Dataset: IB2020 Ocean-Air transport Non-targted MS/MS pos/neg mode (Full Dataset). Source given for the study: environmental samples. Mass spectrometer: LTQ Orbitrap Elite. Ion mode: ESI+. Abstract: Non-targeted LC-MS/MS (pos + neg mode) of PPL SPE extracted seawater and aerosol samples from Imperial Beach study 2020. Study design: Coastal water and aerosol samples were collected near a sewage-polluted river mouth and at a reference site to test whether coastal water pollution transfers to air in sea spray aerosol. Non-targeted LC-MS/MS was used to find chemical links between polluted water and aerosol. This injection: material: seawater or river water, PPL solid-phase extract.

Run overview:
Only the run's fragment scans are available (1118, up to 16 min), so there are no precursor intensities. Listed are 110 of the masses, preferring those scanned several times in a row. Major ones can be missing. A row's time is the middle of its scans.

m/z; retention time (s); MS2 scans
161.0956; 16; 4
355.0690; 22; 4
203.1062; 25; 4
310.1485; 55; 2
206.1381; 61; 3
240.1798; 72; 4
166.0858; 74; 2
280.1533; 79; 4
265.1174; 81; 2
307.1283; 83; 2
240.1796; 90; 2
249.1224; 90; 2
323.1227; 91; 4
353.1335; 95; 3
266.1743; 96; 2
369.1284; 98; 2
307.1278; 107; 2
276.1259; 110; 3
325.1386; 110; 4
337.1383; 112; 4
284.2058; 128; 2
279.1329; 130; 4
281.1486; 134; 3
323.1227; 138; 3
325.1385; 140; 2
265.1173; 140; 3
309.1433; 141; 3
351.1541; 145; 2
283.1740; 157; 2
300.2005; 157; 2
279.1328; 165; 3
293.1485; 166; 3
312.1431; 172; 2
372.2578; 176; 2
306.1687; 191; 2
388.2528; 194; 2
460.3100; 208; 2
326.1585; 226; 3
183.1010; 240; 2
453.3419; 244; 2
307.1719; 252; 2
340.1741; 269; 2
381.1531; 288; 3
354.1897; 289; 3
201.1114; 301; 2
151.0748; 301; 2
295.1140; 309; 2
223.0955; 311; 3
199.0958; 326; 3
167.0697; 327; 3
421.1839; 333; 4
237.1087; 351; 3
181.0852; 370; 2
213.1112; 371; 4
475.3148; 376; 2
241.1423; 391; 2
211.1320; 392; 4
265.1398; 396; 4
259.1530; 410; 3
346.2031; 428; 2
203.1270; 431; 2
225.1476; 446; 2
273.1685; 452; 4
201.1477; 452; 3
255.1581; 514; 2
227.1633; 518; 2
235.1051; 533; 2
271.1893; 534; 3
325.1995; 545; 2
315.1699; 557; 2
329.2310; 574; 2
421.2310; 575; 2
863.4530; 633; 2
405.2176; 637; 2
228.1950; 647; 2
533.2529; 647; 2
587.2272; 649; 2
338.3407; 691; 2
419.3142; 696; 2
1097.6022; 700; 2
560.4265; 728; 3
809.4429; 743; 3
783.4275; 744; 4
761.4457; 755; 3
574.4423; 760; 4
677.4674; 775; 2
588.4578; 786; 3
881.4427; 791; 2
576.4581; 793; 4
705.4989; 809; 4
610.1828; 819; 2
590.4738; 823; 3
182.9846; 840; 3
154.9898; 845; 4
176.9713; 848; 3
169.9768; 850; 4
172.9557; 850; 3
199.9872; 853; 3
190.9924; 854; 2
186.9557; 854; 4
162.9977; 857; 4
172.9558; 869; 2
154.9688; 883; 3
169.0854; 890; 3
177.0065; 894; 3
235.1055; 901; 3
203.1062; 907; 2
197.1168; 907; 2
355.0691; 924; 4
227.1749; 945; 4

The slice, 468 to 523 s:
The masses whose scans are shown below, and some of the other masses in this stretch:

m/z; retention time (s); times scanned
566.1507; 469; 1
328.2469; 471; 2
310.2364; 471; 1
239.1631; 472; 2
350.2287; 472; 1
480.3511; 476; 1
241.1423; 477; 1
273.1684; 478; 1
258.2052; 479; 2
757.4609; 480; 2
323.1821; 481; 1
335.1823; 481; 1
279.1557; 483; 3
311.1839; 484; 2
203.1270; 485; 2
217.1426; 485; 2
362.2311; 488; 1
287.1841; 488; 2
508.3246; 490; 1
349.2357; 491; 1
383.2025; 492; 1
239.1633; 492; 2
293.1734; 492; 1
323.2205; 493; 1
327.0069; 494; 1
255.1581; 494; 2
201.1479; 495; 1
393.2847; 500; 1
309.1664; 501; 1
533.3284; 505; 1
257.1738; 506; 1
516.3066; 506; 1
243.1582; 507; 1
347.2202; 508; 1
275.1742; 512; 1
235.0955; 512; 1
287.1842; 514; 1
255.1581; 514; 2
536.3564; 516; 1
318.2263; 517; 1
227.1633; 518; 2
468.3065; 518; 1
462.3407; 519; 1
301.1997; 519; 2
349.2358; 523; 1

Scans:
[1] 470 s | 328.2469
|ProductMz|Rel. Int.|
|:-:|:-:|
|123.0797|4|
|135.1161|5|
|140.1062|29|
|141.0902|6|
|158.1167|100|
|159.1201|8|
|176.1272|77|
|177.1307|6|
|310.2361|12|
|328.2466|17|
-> C18H33NO4, [M+H]+, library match (level 2). SMILES CC(C)CC1NC(=O)CCCCCCCC(C)OC(=O)CC1O Stereochemistry is not determined.
Annotated peaks:
123.0797 = C8H11O+
135.1161 = C10H15+ loss of C8H19NO4
140.1062 = C8H14NO+ loss of C10H20O3
158.1167 = C8H16NO2+ loss of C10H18O2
176.1272 = C8H18NO3+ loss of C10H16O
310.2361 = C18H32NO3+ loss of H2O
328.2466 = precursor

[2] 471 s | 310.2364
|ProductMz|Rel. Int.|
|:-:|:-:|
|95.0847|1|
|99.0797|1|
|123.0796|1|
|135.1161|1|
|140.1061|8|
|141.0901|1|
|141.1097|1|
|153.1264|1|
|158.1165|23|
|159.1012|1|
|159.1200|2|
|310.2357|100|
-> Elutes with scan 1, and together they fit one molecule, C18H33NO4, as [M+H]+ there and [M+H-H2O]+ here. That would make the ion C18H32NO3+.
Annotated peaks:
99.0797 = C6H11O+
123.0796 = C8H11O+ loss of C10H21NO2
140.1061 = C8H14NO+ loss of C10H18O2
141.0901 = C8H13O2+ loss of C10H19NO
158.1165 = C8H16NO2+ loss of C10H16O
310.2357 = precursor

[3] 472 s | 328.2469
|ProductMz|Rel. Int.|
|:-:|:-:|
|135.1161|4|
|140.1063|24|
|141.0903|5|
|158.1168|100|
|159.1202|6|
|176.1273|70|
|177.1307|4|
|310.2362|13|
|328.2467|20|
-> C18H33NO4, [M+H]+, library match (level 2). SMILES CC(C)CC1NC(=O)CCCCCCCC(C)OC(=O)CC1O.
Annotated peaks:
135.1161 = C10H15+ loss of C8H19NO4
140.1063 = C8H14NO+ loss of C10H20O3
158.1168 = C8H16NO2+ loss of C10H18O2
176.1273 = C8H18NO3+ loss of C10H16O
310.2362 = C18H32NO3+ loss of H2O
328.2467 = precursor

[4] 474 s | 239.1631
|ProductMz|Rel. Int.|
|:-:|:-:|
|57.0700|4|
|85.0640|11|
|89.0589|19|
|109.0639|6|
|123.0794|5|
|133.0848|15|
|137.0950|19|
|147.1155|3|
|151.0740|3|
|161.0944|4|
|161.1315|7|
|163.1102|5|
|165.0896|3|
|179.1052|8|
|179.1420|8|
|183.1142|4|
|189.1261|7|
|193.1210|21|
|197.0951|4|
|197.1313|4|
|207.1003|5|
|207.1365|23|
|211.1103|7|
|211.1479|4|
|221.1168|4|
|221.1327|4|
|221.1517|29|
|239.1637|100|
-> Ion formula C14H23O3+; adduct and structure open. (p = 1.00).
Annotated peaks:
57.0700 = C4H9+ loss of C10H14O3
85.0640 = C5H9O+ loss of C9H14O2
109.0639 = C7H9O+ loss of C7H14O2
123.0794 = C8H11O+ loss of C6H12O2
137.0950 = C9H13O+ loss of C5H10O2
147.1155 = C11H15+ loss of C3H8O3
151.0740 = C9H11O2+ loss of C5H12O
161.0944 = C11H13O+
161.1315 = C12H17+ loss of C2H6O3
163.1102 = C11H15O+ loss of C3H8O2
165.0896 = C10H13O2+ loss of C4H10O
179.1052 = C11H15O2+ loss of C3H8O
179.1420 = C12H19O+ loss of C2H4O2
189.1261 = C13H17O+
193.1210 = C12H17O2+ loss of C2H6O
207.1365 = C13H19O2+ loss of CH4O
221.1517 = C14H21O2+ loss of H2O
239.1637 = precursor

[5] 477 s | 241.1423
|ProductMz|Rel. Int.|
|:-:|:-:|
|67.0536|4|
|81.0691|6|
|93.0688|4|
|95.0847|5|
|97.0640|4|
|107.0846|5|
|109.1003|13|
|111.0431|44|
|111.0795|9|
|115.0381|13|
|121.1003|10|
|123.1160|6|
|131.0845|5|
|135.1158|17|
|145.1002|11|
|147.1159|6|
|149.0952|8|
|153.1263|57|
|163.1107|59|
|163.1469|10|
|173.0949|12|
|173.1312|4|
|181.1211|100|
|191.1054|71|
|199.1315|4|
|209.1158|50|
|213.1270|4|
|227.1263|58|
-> Likely formula C13H20O4 ([M+H]+, ion C13H21O4+). (p = 0.71).
Structure candidates for C13H20O4 [M+H]+, most likely first:
0.09 methyl 7-(3-hydroxy-5-oxocyclopenten-1-yl)heptanoate, COC(=O)CCCCCCC1=CC(O)CC1=O
0.09 methyl 7-(2,5-dioxocyclopentyl)heptanoate, COC(=O)CCCCCCC1C(=O)CCC1=O
0.04 methyl 7-(2-methyl-5-oxo-2H-furan-4-yl)heptanoate, COC(=O)CCCCCCC1=CC(C)OC1=O
0.04 methyl 7-(4-hydroxy-5-oxocyclopenten-1-yl)heptanoate, COC(=O)CCCCCCC1=CCC(O)C1=O
0.74 none of these
Annotated peaks:
67.0536 = C5H7+ loss of C8H14O4
81.0691 = C6H9+ loss of C7H12O4
93.0688 = C7H9+ loss of C6H12O4
95.0847 = C7H11+ loss of C6H10O4
97.0640 = C6H9O+ loss of C7H12O3
107.0846 = C8H11+ loss of C5H10O4
109.1003 = C8H13+ loss of C5H8O4
111.0431 = C6H7O2+ loss of C7H14O2
111.0795 = C7H11O+ loss of C6H10O3
115.0381 = C5H7O3+ loss of C8H14O
121.1003 = C9H13+ loss of C4H8O4
123.1160 = C9H15+ loss of C4H6O4
131.0845 = C10H11+
135.1158 = C10H15+ loss of C3H6O4
145.1002 = C11H13+
147.1159 = C11H15+ loss of C2H6O4
149.0952 = C10H13O+ loss of C3H8O3
153.1263 = C10H17O+ loss of C3H4O3
163.1107 = C11H15O+ loss of C2H6O3
163.1469 = C12H19+ loss of CH2O4
173.0949 = C12H13O+
181.1211 = C11H17O2+ loss of C2H4O2
191.1054 = C12H15O2+
199.1315 = C11H19O3+ loss of C2H2O
209.1158 = C12H17O3+ loss of CH4O
227.1263 = C12H19O4+ loss of CH2

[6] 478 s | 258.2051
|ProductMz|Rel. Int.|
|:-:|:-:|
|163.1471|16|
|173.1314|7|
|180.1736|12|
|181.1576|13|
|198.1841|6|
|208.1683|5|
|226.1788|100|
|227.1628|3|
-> Likely formula C14H27NO3 ([M+H]+, ion C14H28NO3+). (p = 0.98). Likely class: Fatty Acyls.
Structure candidates for C14H27NO3 [M+H]+, most likely first:
0.09 COC(=O)CCCCCCCCCCCC(N)=O (in silico)
0.03 14-amino-14-oxotetradecanoic acid, NC(=O)CCCCCCCCCCCCC(=O)O (in silico)
0.88 none of these
Annotated peaks:
163.1471 = C12H19+
173.1314 = C13H17+
180.1736 = C12H22N+ loss of C2H6O3
181.1576 = C12H21O+ loss of C2H7NO2
198.1841 = C12H24NO+ loss of C2H4O2
208.1683 = C13H22NO+
226.1788 = C13H24NO2+ loss of CH4O

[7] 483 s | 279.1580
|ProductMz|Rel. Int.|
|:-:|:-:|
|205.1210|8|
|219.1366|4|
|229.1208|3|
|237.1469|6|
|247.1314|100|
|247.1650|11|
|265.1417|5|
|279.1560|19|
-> Likely formula C16H22O4 ([M+H]+, ion C16H23O4+). (p = 0.95). Likely class: Prenol lipids.
Structure candidates for C16H22O4 [M+H]+, most likely first:
0.08 COC(=O)C=C(C)C=CC12OC1(C)CC(=O)CC2(C)C
0.05 COC12CC3(C)C(C)CC(=O)C3(C)C(C)C1=CC(=O)O2
0.04 COC12CC3C(=O)CCC(C)C3(C)CC1=C(C)C(=O)O2 (in silico)
0.83 none of these
Annotated peaks:
205.1210 = C13H17O2+ loss of C3H6O2
219.1366 = C14H19O2+ loss of C2H4O2
237.1469 = C14H21O3+ loss of C2H2O
247.1314 = C15H19O3+ loss of CH4O
265.1417 = C15H21O4+ loss of CH2
279.1560 = precursor

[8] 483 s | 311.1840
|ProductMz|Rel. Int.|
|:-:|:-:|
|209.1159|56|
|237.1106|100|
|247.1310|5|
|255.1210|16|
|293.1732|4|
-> Best ion formula, uncertain: C17H27O5+. (p = 0.83).
Annotated peaks:
209.1159 = C12H17O3+ loss of C5H10O2
237.1106 = C13H17O4+ loss of C4H10O
247.1310 = C15H19O3+
255.1210 = C13H19O5+ loss of C4H8

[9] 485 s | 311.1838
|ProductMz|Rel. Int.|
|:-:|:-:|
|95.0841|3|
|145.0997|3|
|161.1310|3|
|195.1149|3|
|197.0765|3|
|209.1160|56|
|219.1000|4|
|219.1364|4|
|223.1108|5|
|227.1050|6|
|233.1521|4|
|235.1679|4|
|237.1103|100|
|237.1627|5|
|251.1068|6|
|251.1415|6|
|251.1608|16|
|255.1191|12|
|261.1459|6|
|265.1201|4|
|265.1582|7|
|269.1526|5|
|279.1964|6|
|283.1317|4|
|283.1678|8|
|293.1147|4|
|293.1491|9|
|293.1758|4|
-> Ion formula C17H27O5+; adduct and structure open. This ion alone may not settle the call. (p = 0.96).
Annotated peaks:
209.1160 = C12H17O3+ loss of C5H10O2
223.1108 = C16H15O+
227.1050 = C15H15O2+
233.1521 = C15H21O2+ loss of C2H6O3
237.1103 = C13H17O4+ loss of C4H10O
261.1459 = C16H21O3+

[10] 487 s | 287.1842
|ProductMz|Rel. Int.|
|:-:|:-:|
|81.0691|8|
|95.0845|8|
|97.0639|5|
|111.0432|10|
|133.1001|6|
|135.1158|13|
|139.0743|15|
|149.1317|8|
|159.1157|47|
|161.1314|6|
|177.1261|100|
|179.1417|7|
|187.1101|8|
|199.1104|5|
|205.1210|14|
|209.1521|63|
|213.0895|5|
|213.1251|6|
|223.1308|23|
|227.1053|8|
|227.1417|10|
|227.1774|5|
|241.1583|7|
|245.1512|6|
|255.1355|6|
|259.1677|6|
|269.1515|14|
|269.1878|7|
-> Likely formula C15H26O5 ([M+H]+, ion C15H27O5+). (p = 0.91).
Annotated peaks:
81.0691 = C6H9+
95.0845 = C7H11+ loss of C8H16O5
97.0639 = C6H9O+ loss of C9H18O4
111.0432 = C6H7O2+ loss of C9H20O3
133.1001 = C10H13+
135.1158 = C10H15+ loss of C5H12O5
139.0743 = C8H11O2+ loss of C7H16O3
149.1317 = C11H17+ loss of C4H10O5
159.1157 = C12H15+
161.1314 = C12H17+
177.1261 = C12H17O+
179.1417 = C12H19O+ loss of C3H8O4
187.1101 = C13H15O+
199.1104 = C14H15O+
205.1210 = C13H17O2+
209.1521 = C13H21O2+ loss of C2H6O3
223.1308 = C13H19O3+

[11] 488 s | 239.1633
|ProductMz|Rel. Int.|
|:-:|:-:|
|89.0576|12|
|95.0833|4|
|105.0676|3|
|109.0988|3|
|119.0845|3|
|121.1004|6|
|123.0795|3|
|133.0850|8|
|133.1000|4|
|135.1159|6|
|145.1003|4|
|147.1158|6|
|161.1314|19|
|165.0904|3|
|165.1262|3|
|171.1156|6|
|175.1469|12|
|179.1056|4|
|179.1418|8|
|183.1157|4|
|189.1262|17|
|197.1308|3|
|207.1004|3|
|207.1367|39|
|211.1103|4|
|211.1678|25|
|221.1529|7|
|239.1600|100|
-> Ion formula C14H23O3+; adduct and structure open. (p = 1.00).
Annotated peaks:
119.0845 = C9H11+ loss of C5H12O3
121.1004 = C9H13+ loss of C5H10O3
123.0795 = C8H11O+ loss of C6H12O2
133.1000 = C10H13+ loss of C4H10O3
135.1159 = C10H15+ loss of C4H8O3
145.1003 = C11H13+
147.1158 = C11H15+ loss of C3H8O3
161.1314 = C12H17+ loss of C2H6O3
165.0904 = C10H13O2+ loss of C4H10O
165.1262 = C11H17O+ loss of C3H6O2
171.1156 = C13H15+
175.1469 = C13H19+ loss of CH2O2 + H2O
179.1056 = C11H15O2+ loss of C3H8O
179.1418 = C12H19O+ loss of C2H4O2
189.1262 = C13H17O+
207.1367 = C13H19O2+ loss of CH4O
211.1678 = C13H23O2+ loss of CO
221.1529 = C14H21O2+ loss of H2O
239.1600 = precursor

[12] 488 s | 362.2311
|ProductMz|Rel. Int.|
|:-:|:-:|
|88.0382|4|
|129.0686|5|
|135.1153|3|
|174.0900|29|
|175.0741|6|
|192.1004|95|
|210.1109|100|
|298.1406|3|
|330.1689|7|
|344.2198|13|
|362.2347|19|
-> Likely formula C21H31NO4 ([M+H]+, ion C21H32NO4+). (p = 0.71).
Annotated peaks:
129.0686 = C10H9+
174.0900 = C11H12NO+ loss of C10H20O3
175.0741 = C11H11O2+ loss of C10H21NO2
192.1004 = C11H14NO2+ loss of C10H18O2
210.1109 = C11H16NO3+ loss of C10H16O
344.2198 = C21H30NO3+ loss of H2O

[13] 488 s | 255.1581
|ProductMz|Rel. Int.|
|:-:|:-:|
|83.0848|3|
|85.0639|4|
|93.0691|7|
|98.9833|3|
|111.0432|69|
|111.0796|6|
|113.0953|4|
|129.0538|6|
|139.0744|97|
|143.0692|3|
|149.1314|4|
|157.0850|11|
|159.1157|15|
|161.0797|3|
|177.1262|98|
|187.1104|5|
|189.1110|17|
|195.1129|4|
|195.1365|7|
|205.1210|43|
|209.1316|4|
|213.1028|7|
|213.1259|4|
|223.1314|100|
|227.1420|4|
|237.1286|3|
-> Ion formula C14H23O4+; adduct and structure open. (p = 0.94).
Annotated peaks:
93.0691 = C7H9+ loss of C7H14O4
111.0432 = C6H7O2+ loss of C8H16O2
111.0796 = C7H11O+ loss of C7H12O3
129.0538 = C6H9O3+ loss of C8H14O
139.0744 = C8H11O2+ loss of C6H12O2
157.0850 = C8H13O3+ loss of C6H10O
159.1157 = C12H15+
177.1262 = C12H17O+ loss of C2H6O3
187.1104 = C13H15O+
189.1110 = C9H17O4+ loss of C5H6
195.1365 = C12H19O2+ loss of C2H4O2
205.1210 = C13H17O2+
223.1314 = C13H19O3+ loss of CH4O

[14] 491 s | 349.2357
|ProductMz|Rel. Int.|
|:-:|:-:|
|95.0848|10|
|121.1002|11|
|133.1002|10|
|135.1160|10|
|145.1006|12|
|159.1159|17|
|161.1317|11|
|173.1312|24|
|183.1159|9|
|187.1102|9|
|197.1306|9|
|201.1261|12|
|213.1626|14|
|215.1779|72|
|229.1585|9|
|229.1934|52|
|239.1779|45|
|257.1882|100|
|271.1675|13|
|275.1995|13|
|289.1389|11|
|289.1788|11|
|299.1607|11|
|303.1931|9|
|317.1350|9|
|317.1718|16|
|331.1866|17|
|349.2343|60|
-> Likely formula C21H32O4 ([M+H]+, ion C21H33O4+). (p = 0.73).
Annotated peaks:
95.0848 = C7H11+
121.1002 = C9H13+
133.1002 = C10H13+
135.1160 = C10H15+
145.1006 = C11H13+
159.1159 = C12H15+ loss of C9H18O4
161.1317 = C12H17+ loss of C9H16O4
173.1312 = C13H17+ loss of C8H16O4
183.1159 = C14H15+
187.1102 = C13H15O+ loss of C8H18O3
201.1261 = C14H17O+ loss of C7H16O3
213.1626 = C16H21+ loss of C5H12O4
215.1779 = C16H23+ loss of C5H10O4
229.1934 = C17H25+ loss of C4H8O4
239.1779 = C18H23+
257.1882 = C18H25O+ loss of C3H8O3
271.1675 = C18H23O2+
275.1995 = C18H27O2+ loss of C3H6O2
303.1931 = C19H27O3+ loss of C2H6O
349.2343 = precursor

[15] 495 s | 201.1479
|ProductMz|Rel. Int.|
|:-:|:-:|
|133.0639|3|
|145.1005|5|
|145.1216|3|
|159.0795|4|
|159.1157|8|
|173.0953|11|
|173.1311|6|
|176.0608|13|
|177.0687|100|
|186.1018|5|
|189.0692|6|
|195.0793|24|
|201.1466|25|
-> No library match. No formula scored well. Fragments with one fitting formula: 173.1311 C13H17+.

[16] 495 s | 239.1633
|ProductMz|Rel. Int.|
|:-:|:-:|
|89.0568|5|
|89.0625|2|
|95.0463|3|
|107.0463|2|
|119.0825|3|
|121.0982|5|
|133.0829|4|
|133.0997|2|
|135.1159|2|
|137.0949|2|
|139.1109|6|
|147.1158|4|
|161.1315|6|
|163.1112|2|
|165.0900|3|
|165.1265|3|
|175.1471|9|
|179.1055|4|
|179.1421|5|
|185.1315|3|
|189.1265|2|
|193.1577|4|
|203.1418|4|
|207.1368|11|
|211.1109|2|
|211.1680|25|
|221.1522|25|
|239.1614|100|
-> Ion formula C14H23O3+; adduct and structure open. (p = 1.00).
Annotated peaks:
133.0997 = C10H13+ loss of C4H10O3
135.1159 = C10H15+ loss of C4H8O3
137.0949 = C9H13O+ loss of C5H10O2
139.1109 = C9H15O+ loss of C5H8O2
147.1158 = C11H15+ loss of C3H8O3
161.1315 = C12H17+ loss of C2H6O3
163.1112 = C11H15O+ loss of C3H8O2
165.0900 = C10H13O2+ loss of C4H10O
165.1265 = C11H17O+ loss of C3H6O2
175.1471 = C13H19+ loss of CH2O2 + H2O
179.1055 = C11H15O2+ loss of C3H8O
179.1421 = C12H19O+ loss of C2H4O2
185.1315 = C14H17+ loss of 3 H2O
189.1265 = C13H17O+
193.1577 = C13H21O+ loss of CH2O2
203.1418 = C14H19O+ loss of 2 H2O
207.1368 = C13H19O2+ loss of CH4O
211.1680 = C13H23O2+ loss of CO
221.1522 = C14H21O2+ loss of H2O
239.1614 = precursor

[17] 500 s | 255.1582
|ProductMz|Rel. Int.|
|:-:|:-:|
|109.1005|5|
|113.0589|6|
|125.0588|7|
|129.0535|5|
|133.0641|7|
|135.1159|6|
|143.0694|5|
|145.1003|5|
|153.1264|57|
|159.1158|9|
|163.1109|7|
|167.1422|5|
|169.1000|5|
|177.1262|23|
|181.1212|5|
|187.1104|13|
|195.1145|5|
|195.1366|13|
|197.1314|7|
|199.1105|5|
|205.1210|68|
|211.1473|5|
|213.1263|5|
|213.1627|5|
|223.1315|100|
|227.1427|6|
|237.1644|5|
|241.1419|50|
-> Ion formula C14H23O4+; adduct and structure open. (p = 1.00).
Annotated peaks:
109.1005 = C8H13+ loss of C6H10O4
113.0589 = C6H9O2+ loss of C8H14O2
125.0588 = C7H9O2+ loss of C7H14O2
129.0535 = C6H9O3+ loss of C8H14O
133.0641 = C9H9O+
135.1159 = C10H15+ loss of C4H8O4
143.0694 = C7H11O3+ loss of C7H12O
145.1003 = C11H13+
153.1264 = C10H17O+ loss of C4H6O3
159.1158 = C12H15+
163.1109 = C11H15O+ loss of C3H8O3
167.1422 = C11H19O+ loss of C3H4O3
169.1000 = C13H13+
177.1262 = C12H17O+ loss of C2H6O3
181.1212 = C11H17O2+ loss of C3H6O2
187.1104 = C13H15O+
195.1366 = C12H19O2+ loss of C2H4O2
205.1210 = C13H17O2+
223.1315 = C13H19O3+ loss of CH4O
241.1419 = C13H21O4+ loss of CH2

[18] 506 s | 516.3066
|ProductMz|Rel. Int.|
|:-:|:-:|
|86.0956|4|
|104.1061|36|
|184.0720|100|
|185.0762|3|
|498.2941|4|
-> [M+H]+ of LPC 18:4, C26H46NO7P (rule-based lipid annotation).
Annotated peaks:
104.1061 = C5H14NO+
184.0720 = C5H15NO4P+

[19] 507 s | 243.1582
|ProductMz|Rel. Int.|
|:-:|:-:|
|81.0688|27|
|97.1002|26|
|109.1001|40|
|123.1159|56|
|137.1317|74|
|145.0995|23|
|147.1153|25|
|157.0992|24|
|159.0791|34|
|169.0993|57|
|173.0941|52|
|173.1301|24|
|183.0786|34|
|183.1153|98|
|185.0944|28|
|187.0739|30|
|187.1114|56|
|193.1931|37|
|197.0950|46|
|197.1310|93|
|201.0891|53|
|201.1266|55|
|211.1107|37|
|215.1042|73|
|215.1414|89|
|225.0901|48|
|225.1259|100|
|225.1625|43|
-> Ion formula C13H23O4+; adduct and structure open. This ion alone may not settle the call.

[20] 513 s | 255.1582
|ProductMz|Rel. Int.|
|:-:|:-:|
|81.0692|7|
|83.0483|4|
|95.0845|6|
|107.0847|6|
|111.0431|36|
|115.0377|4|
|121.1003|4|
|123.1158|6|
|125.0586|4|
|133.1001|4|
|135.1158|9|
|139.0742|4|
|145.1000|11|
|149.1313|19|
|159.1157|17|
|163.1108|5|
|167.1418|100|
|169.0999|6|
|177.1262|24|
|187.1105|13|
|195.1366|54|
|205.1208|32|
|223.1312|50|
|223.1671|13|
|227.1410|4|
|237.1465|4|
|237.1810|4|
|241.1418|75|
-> Ion formula C14H23O4+; adduct and structure open. (p = 1.00).
Annotated peaks:
81.0692 = C6H9+ loss of C8H14O4
83.0483 = C5H7O+ loss of C9H16O3
95.0845 = C7H11+ loss of C7H12O4
107.0847 = C8H11+ loss of C6H12O4
111.0431 = C6H7O2+ loss of C8H16O2
115.0377 = C5H7O3+ loss of C9H16O
123.1158 = C9H15+ loss of C5H8O4
125.0586 = C7H9O2+ loss of C7H14O2
135.1158 = C10H15+ loss of C4H8O4
145.1000 = C11H13+
149.1313 = C11H17+ loss of C3H6O4
159.1157 = C12H15+
163.1108 = C11H15O+ loss of C3H8O3
167.1418 = C11H19O+ loss of C3H4O3
169.0999 = C13H13+
177.1262 = C12H17O+ loss of C2H6O3
187.1105 = C13H15O+
195.1366 = C12H19O2+ loss of C2H4O2
205.1208 = C13H17O2+
223.1312 = C13H19O3+ loss of CH4O
241.1418 = C13H21O4+ loss of CH2

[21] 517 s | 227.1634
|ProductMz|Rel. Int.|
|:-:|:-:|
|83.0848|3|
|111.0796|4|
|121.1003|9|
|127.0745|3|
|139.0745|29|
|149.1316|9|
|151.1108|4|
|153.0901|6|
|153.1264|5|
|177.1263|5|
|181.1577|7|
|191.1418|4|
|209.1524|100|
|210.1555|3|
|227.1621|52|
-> Likely formula C13H22O3 ([M+H]+, ion C13H23O3+). (p = 0.98).
Annotated peaks:
121.1003 = C9H13+ loss of C4H10O3
139.0745 = C8H11O2+ loss of C5H12O
149.1316 = C11H17+ loss of C2H6O3
151.1108 = C10H15O+ loss of C3H8O2
153.0901 = C9H13O2+ loss of C4H10O
153.1264 = C10H17O+ loss of C3H6O2
177.1263 = C12H17O+
181.1577 = C12H21O+ loss of CH2O2
209.1524 = C13H21O2+ loss of H2O
227.1621 = precursor

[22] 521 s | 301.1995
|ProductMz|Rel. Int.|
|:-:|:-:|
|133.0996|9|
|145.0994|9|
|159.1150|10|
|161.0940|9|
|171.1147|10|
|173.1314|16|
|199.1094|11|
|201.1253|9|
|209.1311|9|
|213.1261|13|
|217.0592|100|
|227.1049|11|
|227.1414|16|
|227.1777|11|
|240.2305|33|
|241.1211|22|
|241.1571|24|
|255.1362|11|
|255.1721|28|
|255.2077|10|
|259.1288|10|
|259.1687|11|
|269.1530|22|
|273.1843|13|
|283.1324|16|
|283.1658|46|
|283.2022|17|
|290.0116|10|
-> Best ion formula, uncertain: C16H29O5+. The call may need more than this one scan.

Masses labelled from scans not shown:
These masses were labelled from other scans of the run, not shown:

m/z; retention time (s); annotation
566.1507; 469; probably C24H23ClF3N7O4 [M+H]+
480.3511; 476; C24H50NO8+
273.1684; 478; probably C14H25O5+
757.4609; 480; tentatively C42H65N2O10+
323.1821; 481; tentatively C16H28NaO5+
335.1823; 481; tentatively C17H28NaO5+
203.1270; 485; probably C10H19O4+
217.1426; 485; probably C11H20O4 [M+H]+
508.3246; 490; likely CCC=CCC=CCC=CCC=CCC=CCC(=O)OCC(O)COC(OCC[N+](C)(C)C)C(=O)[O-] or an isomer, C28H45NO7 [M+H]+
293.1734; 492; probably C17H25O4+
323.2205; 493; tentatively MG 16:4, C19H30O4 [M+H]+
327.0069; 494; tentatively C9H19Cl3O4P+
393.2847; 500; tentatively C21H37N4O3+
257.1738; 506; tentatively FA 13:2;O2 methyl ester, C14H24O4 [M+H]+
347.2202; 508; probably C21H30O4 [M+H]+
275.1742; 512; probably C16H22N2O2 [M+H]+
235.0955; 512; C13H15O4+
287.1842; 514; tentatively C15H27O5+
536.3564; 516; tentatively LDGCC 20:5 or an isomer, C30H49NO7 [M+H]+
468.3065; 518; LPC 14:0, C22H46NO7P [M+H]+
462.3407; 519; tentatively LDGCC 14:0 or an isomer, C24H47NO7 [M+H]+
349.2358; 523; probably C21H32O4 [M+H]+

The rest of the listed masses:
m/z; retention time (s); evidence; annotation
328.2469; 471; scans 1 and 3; putatively CC(C)CC1NC(=O)CCCCCCCC(C)OC(=O)CC1O, C18H33NO4 [M+H]+
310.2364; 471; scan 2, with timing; probably [M+H-H2O]+ of the molecule that gives 328.2469 (putatively CC(C)CC1NC(=O)CCCCCCCC(C)OC(=O)CC1O)
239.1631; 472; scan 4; C14H23O3+
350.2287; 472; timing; probably [M+Na]+ of the molecule that gives 328.2469 (putatively CC(C)CC1NC(=O)CCCCCCCC(C)OC(=O)CC1O)
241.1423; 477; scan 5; probably C13H20O4 [M+H]+
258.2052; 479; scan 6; probably C14H27NO3 [M+H]+
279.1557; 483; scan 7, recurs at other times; probably C16H22O4 [M+H]+ (perhaps background, or a peak's tail)
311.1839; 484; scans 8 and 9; tentatively C17H27O5+
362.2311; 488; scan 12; probably C21H31NO4 [M+H]+
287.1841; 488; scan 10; probably C15H26O5 [M+H]+
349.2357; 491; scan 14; probably C21H32O4 [M+H]+
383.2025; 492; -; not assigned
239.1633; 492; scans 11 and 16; C14H23O3+
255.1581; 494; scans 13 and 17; C14H23O4+
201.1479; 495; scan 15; not assigned
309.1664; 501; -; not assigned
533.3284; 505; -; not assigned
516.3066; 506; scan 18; LPC 18:4, C26H46NO7P [M+H]+
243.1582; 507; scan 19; probably C13H23O4+
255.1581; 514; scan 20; C14H23O4+
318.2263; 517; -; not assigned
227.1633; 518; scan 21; probably C13H22O3 [M+H]+
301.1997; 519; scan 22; tentatively C16H29O5+

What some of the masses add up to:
- At 471 s, 3 masses probably come from one molecule, putatively CC(C)CC1NC(=O)CCCCCCCC(C)OC(=O)CC1O (C18H33NO4): 328.2469 [M+H]+, 350.2287 [M+Na]+ and 310.2364 [M+H-H2O]+.